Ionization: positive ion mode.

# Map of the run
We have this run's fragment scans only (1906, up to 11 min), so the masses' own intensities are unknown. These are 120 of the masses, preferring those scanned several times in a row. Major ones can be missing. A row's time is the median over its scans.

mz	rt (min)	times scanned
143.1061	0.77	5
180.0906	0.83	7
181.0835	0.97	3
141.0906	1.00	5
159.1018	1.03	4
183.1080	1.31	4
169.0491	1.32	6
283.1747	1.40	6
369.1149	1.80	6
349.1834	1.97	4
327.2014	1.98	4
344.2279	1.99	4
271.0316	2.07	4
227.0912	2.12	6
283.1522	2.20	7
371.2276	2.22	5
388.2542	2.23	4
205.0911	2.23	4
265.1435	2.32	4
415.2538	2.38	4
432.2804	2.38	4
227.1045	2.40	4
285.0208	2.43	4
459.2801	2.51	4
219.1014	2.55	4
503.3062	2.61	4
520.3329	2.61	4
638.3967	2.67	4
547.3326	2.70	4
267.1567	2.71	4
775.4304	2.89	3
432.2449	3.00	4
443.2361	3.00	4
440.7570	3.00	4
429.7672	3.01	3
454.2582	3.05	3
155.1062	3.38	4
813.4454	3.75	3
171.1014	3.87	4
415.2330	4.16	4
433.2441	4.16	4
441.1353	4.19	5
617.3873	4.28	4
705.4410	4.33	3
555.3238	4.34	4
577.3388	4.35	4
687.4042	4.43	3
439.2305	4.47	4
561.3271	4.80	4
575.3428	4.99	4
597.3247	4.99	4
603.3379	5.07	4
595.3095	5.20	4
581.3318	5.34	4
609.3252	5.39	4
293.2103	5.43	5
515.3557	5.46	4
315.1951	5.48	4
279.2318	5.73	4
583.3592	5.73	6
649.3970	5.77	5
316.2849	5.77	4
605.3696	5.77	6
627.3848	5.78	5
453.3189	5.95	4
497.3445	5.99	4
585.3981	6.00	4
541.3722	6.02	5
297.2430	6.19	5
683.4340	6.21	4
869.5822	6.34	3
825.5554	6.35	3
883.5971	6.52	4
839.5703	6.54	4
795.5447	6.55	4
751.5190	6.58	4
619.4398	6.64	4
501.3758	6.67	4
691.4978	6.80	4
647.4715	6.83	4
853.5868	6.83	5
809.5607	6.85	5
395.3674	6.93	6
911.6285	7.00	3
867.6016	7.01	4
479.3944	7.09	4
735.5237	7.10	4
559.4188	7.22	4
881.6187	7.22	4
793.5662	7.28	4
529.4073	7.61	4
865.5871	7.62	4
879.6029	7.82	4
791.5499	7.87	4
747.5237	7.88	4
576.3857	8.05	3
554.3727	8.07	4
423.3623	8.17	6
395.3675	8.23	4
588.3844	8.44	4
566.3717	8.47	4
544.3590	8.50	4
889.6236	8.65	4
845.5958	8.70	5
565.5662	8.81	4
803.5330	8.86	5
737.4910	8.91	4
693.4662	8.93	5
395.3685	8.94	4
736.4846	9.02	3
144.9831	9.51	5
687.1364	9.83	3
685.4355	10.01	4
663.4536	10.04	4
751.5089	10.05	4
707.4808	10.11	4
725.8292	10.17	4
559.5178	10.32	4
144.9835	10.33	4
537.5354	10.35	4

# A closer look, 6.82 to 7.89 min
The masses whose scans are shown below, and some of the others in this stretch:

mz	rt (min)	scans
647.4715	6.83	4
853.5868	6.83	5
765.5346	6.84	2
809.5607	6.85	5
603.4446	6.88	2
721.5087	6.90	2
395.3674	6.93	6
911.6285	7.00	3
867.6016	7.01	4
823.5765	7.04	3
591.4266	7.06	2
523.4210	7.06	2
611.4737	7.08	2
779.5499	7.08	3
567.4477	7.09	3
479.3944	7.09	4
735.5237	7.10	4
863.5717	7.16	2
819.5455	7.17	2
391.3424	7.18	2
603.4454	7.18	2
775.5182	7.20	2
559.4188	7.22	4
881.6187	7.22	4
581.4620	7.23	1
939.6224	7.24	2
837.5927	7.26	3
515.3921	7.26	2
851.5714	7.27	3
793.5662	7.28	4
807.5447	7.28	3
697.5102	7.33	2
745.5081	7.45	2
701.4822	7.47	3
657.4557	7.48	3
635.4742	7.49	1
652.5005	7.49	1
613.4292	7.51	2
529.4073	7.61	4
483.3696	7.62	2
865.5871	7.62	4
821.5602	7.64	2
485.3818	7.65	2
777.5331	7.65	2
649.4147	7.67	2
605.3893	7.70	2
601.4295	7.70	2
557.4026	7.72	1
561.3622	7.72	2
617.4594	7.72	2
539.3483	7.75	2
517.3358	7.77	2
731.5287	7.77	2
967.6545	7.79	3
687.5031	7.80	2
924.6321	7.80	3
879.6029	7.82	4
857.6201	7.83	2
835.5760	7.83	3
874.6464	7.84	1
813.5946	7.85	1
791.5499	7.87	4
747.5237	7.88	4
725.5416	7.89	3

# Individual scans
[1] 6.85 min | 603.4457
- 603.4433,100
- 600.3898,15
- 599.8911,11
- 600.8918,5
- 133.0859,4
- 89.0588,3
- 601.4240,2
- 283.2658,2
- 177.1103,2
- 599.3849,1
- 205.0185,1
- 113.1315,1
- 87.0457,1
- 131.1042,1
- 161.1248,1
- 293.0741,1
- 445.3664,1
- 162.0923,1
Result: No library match. Formula: undetermined. By mass alone: 133.0859 C6H13O3+, 89.0588 C4H9O2+. Possible markers: 133.0859 (polyethylene glycol unit), 89.0588 (polyethylene glycol unit).

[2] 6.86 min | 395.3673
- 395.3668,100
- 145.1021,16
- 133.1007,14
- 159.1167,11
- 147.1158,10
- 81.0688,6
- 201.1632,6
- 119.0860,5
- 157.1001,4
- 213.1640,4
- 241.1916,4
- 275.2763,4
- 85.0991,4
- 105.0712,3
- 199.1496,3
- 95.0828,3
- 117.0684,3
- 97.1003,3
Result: Ion formula probably C29H47+. This scan alone may not settle the call. Estimated probability 0.85.
Assigned peaks:
m/z 81.0688 C6H9+
m/z 97.1003 C7H13+
m/z 119.0860 C9H11+
m/z 133.1007 C10H13+
m/z 147.1158 C11H15+
m/z 157.1001 C12H13+
m/z 159.1167 C12H15+
m/z 201.1632 C15H21+ (C14H26 lost)
m/z 213.1640 C16H21+ (C13H26 lost)
m/z 395.3668 C29H47+ precursor

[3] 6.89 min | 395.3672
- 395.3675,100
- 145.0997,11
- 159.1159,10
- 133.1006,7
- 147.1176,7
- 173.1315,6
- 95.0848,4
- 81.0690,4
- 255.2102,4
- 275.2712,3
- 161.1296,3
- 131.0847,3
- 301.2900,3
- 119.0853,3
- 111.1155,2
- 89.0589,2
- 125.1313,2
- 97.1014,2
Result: Ion formula probably C29H47+. Estimated probability 0.88. Class: Steroids and steroid derivatives.
Assigned peaks:
m/z 81.0690 C6H9+
m/z 95.0848 C7H11+
m/z 97.1014 C7H13+
m/z 119.0853 C9H11+
m/z 125.1313 C9H17+
m/z 131.0847 C10H11+
m/z 133.1006 C10H13+
m/z 147.1176 C11H15+
m/z 159.1159 C12H15+
m/z 173.1315 C13H17+
m/z 255.2102 C19H27+ (C10H20 lost)
m/z 395.3675 C29H47+ precursor
Possible structures (probability):
Ikshusterol, CCC(CCC(C)C1CCC2C3C(O)C=C4CC(O)CCC4(C)C3CCC12C)C(C)C as [M+H-2H2O]+, p=19%
Stigmast-4-ene-3,6-diol, CCC(CCC(C)C1CCC2C3CC(O)C4=CC(O)CCC4(C)C3CCC12C)C(C)C as [M+H-2H2O]+, p=4%
CCC(CCC(C)C1CCC2C3C=CC4=CC=CCC4(C)C3CCC12C)C(C)C as [M+H]+, p=4%
something else, p=73%

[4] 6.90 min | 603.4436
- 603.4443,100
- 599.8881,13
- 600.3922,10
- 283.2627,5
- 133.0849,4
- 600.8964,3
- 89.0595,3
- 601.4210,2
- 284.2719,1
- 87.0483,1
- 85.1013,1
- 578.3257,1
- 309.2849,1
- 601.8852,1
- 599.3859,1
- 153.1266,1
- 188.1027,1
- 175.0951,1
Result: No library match. Formula: undetermined. By mass alone: 89.0595 C4H9O2+, 85.1013 C6H13+. Possible markers: 89.0595 (polyethylene glycol unit).

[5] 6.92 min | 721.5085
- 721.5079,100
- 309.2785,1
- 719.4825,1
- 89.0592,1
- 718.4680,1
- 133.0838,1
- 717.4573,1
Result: Ion formula probably C36H74NaO12+. This ion alone may not settle the call.

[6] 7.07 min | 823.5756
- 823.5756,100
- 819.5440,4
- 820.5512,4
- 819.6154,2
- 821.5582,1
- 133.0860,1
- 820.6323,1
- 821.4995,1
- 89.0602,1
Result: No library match. Formula: undetermined. By mass alone: 133.0860 C6H13O3+, 89.0602 C4H9O2+. Possible markers: 133.0860 (polyethylene glycol unit).

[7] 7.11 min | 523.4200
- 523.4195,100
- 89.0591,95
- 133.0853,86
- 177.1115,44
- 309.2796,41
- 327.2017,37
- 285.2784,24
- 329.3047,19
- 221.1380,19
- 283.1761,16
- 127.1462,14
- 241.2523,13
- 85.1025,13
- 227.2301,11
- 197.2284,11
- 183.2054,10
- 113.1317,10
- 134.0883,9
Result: C28H59O8+; most likely C28H58O8 as [M+H]+. No structure assigned. Estimated probability 0.92. Class: Organooxygen compounds.
Assigned peaks:
m/z 113.1317 C8H17+
m/z 241.2523 C16H33O+
m/z 285.2784 C18H37O2+
m/z 327.2017 C14H31O8+ (C14H28 lost)
m/z 329.3047 C20H41O3+ (C8H18O5 lost)
m/z 523.4195 C28H59O8+ precursor
Possible structures for C28H58O8 [M+H]+ (probability):
CCCCCCCCCCCCCCOCCOCCOCCOCCOCCOCCOCCO, p=45%
something else, p=55%

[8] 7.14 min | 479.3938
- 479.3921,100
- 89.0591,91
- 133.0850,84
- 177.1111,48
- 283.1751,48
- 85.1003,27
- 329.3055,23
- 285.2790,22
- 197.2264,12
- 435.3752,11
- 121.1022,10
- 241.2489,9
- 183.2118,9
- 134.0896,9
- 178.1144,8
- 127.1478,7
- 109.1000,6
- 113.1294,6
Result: C26H55O7+; most likely C26H54O7 as [M+H]+. No structure assigned. Estimated probability 0.96. Class: Organooxygen compounds.
Assigned peaks:
m/z 85.1003 C6H13+
m/z 127.1478 C9H19+
m/z 197.2264 C14H29+
m/z 283.1751 C12H27O7+ (C14H28 lost)
m/z 285.2790 C18H37O2+ (C8H18O5 lost)
m/z 329.3055 C20H41O3+ (C6H14O4 lost)
m/z 479.3921 C26H55O7+ precursor
Possible structures for C26H54O7 [M+H]+ (probability):
3,6,9,12,15,18-Hexaoxadotriacontan-1-ol, CCCCCCCCCCCCCCOCCOCCOCCOCCOCCOCCO, p=47%
something else, p=53%

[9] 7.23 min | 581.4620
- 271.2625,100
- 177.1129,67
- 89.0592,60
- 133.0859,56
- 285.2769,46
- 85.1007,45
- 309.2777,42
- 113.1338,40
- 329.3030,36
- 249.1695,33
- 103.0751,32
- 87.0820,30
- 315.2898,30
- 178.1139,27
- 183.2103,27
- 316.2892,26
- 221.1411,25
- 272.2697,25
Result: Ion formula probably C31H65O9+. Estimated probability 0.82.
Assigned peaks:
m/z 85.1007 C6H13+
m/z 103.0751 C5H11O2+
m/z 183.2103 C13H27+
m/z 249.1695 C12H25O5+
m/z 271.2625 C17H35O2+
m/z 309.2777 C20H37O2+
m/z 315.2898 C19H39O3+
m/z 329.3030 C20H41O3+
Possible structures for C31H64O9 [M+H]+ (probability):
CCCCCCCCCCCCOCC(C)OCC(C)OCC(C)OCCOCCOCCOCCOCCO, p=14%
CCCCCCCCCCCCCCCOCCOCCOCCOCCOCCOCCOCCOCCO, p=13%
CCCCCCCCCCCCCCOCC(C)OCCOCCOCCOCCOCCOCCOCCO, p=7%
CCCCCCCCCCCCCOCC(C)OCC(C)OCCOCCOCCOCCOCCOCCO, p=5%
something else, p=61%

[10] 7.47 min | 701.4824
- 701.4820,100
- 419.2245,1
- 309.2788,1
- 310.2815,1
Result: Tentatively CCCCCCCCC=CCCCCCCCC(=O)OCCOCCOCCOCCOCCOCCOCCOCCOCCO or a related isomer (C36H70O11, [M+Na]+). Estimated probability 0.66.
Assigned peaks:
m/z 309.2788 C20H37O2+
m/z 419.2245 C18H36NaO9+
m/z 701.4820 C36H70NaO11+ precursor

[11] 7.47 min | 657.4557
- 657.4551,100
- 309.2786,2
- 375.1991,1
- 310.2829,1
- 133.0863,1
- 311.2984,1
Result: Tentatively CCCCCCCCC=CCCCCCCCC(=O)OCCOCCOCCOCCOCCOCCOCCOCCO or a related isomer (C34H66O10, [M+Na]+). Estimated probability 0.65. Class: Fatty Acyls.
Assigned peaks:
m/z 309.2786 C20H37O2+
m/z 657.4551 C34H66NaO10+ precursor

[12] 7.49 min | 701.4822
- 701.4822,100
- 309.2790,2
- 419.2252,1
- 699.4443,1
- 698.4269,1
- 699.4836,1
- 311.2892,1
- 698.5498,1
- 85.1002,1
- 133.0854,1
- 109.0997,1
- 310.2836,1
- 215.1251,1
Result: Ion formula probably C36H70NaO11+. This scan alone may not settle the call.

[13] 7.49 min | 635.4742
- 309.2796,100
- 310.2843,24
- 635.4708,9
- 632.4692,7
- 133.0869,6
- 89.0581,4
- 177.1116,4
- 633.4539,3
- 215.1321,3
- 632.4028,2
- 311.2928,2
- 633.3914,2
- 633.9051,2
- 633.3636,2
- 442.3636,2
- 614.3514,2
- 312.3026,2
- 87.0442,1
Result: Elutes with scan 11, and the two masses fit one molecule, C34H66O10, as [M+Na]+ there and [M+H]+ here. Tentatively CCCCCCCCC=CCCCCCCCC(=O)OCCOCCOCCOCCOCCOCCOCCOCCO or a related isomer (C34H66O10, [M+H]+). Estimated probability 0.54.
Assigned peaks:
m/z 309.2796 C20H37O2+
m/z 635.4708 C34H67O10+ precursor

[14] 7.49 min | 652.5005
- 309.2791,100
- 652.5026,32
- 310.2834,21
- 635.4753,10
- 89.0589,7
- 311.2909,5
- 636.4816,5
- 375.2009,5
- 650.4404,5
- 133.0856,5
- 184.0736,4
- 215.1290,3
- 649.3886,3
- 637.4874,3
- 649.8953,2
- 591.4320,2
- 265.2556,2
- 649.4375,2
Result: Elutes with scan 11, and the two masses fit one molecule, C34H66O10, as [M+Na]+ there and [M+NH4]+ here. Tentatively CCCCCCCCC=CCCCCCCCC(=O)OCCOCCOCCOCCOCCOCCOCCOCCO or a related isomer (C34H66O10, [M+NH4]+). Estimated probability 0.58. Class: Fatty Acyls.
Assigned peaks:
m/z 309.2791 C20H37O2+
m/z 652.5026 C34H70NO10+ precursor

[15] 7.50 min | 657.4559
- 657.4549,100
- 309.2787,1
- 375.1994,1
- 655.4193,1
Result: Tentatively CCCCCCCCC=CCCCCCCCC(=O)OCCOCCOCCOCCOCCOCCOCCOCCO or a related isomer (C34H66O10, [M+Na]+). This scan alone may not settle the call. Estimated probability 0.61.
Assigned peaks:
m/z 309.2787 C20H37O2+
m/z 657.4549 C34H66NaO10+ precursor

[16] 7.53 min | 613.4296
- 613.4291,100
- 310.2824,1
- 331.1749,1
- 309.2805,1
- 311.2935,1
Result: C32H62NaO9+; most likely C32H62O9 as [M+Na]+. No structure assigned.

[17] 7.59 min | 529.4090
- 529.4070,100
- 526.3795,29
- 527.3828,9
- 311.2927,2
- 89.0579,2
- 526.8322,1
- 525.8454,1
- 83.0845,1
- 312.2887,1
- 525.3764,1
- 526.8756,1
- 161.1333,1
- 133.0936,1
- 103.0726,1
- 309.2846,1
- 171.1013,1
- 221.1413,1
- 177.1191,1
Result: Ion formula probably C30H57O7+. This ion alone may not settle the call.

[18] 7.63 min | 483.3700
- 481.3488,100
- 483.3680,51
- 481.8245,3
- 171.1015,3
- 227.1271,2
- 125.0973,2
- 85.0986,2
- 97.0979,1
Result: Ion formula probably C28H51O6+. This scan alone may not settle the call.

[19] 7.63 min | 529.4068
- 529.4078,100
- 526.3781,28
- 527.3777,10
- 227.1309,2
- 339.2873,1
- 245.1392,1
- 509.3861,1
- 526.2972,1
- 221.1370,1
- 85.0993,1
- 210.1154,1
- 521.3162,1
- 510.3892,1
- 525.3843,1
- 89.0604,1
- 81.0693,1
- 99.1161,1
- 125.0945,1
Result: Ion formula probably C28H58NaO7+. This ion alone may not settle the call.

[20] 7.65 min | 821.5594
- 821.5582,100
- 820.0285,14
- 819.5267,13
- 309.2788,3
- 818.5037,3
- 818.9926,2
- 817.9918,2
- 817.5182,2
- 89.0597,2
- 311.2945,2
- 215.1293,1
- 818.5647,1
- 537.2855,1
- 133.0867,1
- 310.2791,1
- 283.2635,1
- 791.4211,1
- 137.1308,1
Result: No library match. Formula: undetermined. By mass alone: 89.0597 C4H9O2+.

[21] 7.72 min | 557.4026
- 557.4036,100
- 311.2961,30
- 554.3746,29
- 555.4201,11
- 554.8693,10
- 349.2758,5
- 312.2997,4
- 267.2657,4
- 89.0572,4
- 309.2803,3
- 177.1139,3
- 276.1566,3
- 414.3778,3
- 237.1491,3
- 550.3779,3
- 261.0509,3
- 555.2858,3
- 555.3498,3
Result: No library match. Formula: undetermined.

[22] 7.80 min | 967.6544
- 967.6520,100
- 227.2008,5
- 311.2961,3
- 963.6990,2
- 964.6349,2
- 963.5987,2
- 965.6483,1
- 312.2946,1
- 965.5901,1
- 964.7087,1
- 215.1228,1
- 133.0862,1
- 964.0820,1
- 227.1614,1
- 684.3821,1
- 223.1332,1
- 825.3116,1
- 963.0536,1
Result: Ion formula probably C48H96NaO17+. This ion alone may not settle the call.

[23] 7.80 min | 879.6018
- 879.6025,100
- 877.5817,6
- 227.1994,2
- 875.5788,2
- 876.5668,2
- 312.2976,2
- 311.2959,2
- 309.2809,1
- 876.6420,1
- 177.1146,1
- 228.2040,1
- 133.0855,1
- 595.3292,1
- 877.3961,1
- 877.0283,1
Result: Ion formula probably C44H88NaO15+. This ion alone may not settle the call.

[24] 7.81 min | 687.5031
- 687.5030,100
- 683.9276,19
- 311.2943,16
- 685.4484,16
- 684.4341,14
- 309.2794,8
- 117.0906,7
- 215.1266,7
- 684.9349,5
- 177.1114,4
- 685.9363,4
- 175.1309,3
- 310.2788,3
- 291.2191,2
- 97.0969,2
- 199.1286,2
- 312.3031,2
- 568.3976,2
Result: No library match. Formula: undetermined. By mass alone: 117.0906 C6H13O2+.

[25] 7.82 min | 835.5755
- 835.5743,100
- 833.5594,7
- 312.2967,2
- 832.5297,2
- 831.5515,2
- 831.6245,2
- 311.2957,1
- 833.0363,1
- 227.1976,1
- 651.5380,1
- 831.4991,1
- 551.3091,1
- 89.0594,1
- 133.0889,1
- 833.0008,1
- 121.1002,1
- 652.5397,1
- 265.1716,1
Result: Ion formula probably C42H84NaO14+. This ion alone may not settle the call.

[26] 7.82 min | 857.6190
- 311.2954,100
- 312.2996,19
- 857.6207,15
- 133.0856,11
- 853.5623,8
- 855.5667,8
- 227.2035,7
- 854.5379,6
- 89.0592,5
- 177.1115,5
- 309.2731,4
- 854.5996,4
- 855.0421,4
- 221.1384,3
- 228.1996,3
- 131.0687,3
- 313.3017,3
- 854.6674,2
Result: Ion formula probably C44H89O15+. This ion alone may not settle the call.

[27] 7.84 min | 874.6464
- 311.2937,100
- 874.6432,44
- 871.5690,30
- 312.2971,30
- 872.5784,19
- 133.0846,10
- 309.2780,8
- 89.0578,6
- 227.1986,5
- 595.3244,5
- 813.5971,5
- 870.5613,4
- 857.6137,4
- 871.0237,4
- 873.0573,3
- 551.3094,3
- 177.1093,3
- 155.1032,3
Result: C44H92NO15+; most likely C44H88O15 as [M+NH4]+. No structure assigned. This scan alone may not settle the call. Estimated probability 0.83.
Assigned peaks:
m/z 309.2780 C20H37O2+
m/z 311.2937 C20H39O2+
m/z 874.6432 C44H92NO15+ precursor
Possible structures for C44H88O15 [M+NH4]+ (probability):
CCCCCCCCCCCCCCCCCC(=O)OCCOCCOCCOCCOCCOCCOCCOCCOCCOCCOCCOCCOCCO (in silico), p=17%
something else, p=83%

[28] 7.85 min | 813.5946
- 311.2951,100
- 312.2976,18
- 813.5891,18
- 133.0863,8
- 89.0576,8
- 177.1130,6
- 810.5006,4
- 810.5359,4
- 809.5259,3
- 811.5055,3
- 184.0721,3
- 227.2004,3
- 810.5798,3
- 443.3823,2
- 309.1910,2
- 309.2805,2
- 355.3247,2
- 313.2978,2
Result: Tentatively CCCCCCCCCCCCCCCCCC(=O)OCCOCCOCCOCCOCCOCCOCCOCCOCCOCCOCCOCCO or a related isomer (C42H84O14, [M+H]+). This scan alone may not settle the call. Estimated probability 0.54.
Assigned peaks:
m/z 133.0863 C6H13O3+
m/z 311.2951 C20H39O2+
m/z 813.5891 C42H85O14+ precursor

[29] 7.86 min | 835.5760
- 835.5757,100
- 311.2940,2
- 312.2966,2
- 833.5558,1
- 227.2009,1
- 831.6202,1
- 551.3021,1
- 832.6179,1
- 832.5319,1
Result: Comes out with scan 28, and together they fit one molecule, C42H84O14, as [M+H]+ there and [M+Na]+ here. The ion is then C42H84NaO14+.

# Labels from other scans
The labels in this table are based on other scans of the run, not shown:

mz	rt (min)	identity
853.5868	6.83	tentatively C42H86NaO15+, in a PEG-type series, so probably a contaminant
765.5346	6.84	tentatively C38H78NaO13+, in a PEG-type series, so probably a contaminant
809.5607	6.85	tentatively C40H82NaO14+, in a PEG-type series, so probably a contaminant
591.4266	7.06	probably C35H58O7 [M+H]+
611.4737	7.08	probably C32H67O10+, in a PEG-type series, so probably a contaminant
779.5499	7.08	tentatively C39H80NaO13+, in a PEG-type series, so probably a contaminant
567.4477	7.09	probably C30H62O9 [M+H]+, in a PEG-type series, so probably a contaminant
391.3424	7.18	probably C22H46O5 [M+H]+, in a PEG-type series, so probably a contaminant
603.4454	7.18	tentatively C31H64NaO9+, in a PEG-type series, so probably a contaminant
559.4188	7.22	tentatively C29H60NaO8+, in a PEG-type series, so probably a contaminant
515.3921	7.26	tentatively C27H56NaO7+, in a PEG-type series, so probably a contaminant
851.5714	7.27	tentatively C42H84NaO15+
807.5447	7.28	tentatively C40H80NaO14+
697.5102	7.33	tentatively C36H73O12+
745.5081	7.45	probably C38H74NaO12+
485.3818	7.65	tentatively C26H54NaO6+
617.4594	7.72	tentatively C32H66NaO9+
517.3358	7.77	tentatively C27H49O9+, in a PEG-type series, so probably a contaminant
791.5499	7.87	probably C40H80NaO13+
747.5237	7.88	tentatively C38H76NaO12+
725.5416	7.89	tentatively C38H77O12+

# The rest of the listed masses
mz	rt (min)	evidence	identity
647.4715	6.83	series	likely an ethoxylated polymer, in a series with steps of C2H4O
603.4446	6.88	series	likely an ethoxylated polymer, in a series with steps of C2H4O
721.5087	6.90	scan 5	tentatively C36H74NaO12+, in a PEG-type series, so probably a contaminant
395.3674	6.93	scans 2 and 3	tentatively C29H47+
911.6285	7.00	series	likely an ethoxylated polymer, in a series with steps of C2H4O
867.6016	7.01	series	likely an ethoxylated polymer, in a series with steps of C2H4O
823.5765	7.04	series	likely an ethoxylated polymer, in a series with steps of C2H4O
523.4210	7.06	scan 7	probably C28H58O8 [M+H]+, in a PEG-type series, so probably a contaminant
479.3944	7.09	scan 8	probably C26H54O7 [M+H]+, in a PEG-type series, so probably a contaminant
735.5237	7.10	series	likely an ethoxylated polymer, in a series with steps of C2H4O
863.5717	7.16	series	likely an ethoxylated polymer, in a series with steps of C2H4O
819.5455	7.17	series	likely an ethoxylated polymer, in a series with steps of C2H4O
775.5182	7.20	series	likely an ethoxylated polymer, in a series with steps of C2H4O
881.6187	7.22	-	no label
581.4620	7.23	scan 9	tentatively C31H65O9+
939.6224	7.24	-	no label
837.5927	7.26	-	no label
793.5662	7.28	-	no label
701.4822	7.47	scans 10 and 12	tentatively CCCCCCCCC=CCCCCCCCC(=O)OCCOCCOCCOCCOCCOCCOCCOCCOCCO or an isomer, C36H70O11 [M+Na]+, usually a lab contaminant
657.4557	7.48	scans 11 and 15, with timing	probably [M+Na]+ of the molecule that gives 635.4742 (C34H66O10), usually a lab contaminant
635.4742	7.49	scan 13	tentatively CCCCCCCCC=CCCCCCCCC(=O)OCCOCCOCCOCCOCCOCCOCCOCCO or an isomer, C34H66O10 [M+H]+, usually a lab contaminant
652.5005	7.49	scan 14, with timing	probably [M+NH4]+ of the molecule that gives 635.4742 (C34H66O10), usually a lab contaminant
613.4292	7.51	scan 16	probably C32H62O9 [M+Na]+
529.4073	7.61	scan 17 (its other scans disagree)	tentatively C30H57O7+
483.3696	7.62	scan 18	tentatively C28H51O6+
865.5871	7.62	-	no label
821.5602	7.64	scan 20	no label
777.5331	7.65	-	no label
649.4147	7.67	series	likely an ethoxylated polymer, in a series with steps of C2H4O
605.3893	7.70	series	likely an ethoxylated polymer, in a series with steps of C2H4O
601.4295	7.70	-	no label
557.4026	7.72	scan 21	no label
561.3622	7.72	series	likely an ethoxylated polymer, in a series with steps of C2H4O
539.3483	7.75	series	likely an ethoxylated polymer, in a series with steps of C2H4O
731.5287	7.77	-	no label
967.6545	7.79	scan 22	tentatively C48H96NaO17+
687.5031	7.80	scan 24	no label
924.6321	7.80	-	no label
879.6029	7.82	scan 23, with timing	probably [M+Na]+ of the molecule that gives 874.6464 (C44H88O15)
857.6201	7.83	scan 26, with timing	probably [M+H]+ of the molecule that gives 874.6464 (C44H88O15)
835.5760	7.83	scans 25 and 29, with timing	probably [M+Na]+ of the molecule that gives 813.5946 (C42H84O14), usually a lab contaminant
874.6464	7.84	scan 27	probably C44H88O15 [M+NH4]+
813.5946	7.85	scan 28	tentatively CCCCCCCCCCCCCCCCCC(=O)OCCOCCOCCOCCOCCOCCOCCOCCOCCOCCOCCOCCO or an isomer, C42H84O14 [M+H]+, usually a lab contaminant

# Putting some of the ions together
- At 7.49 min, 3 masses probably come from one molecule, tentatively CCCCCCCCC=CCCCCCCCC(=O)OCCOCCOCCOCCOCCOCCOCCOCCO or an isomer (C34H66O10), usually a lab contaminant: 635.4742 [M+H]+, 657.4557 [M+Na]+ and 652.5005 [M+NH4]+.
- At 7.84 min, 3 masses probably come from one molecule, C44H88O15: 874.6464 [M+NH4]+, 857.6201 [M+H]+ and 879.6029 [M+Na]+.
- At 7.85 min, 2 masses probably come from one molecule, tentatively CCCCCCCCCCCCCCCCCC(=O)OCCOCCOCCOCCOCCOCCOCCOCCOCCOCCOCCOCCO or an isomer (C42H84O14), usually a lab contaminant: 813.5946 [M+H]+ and 835.5760 [M+Na]+.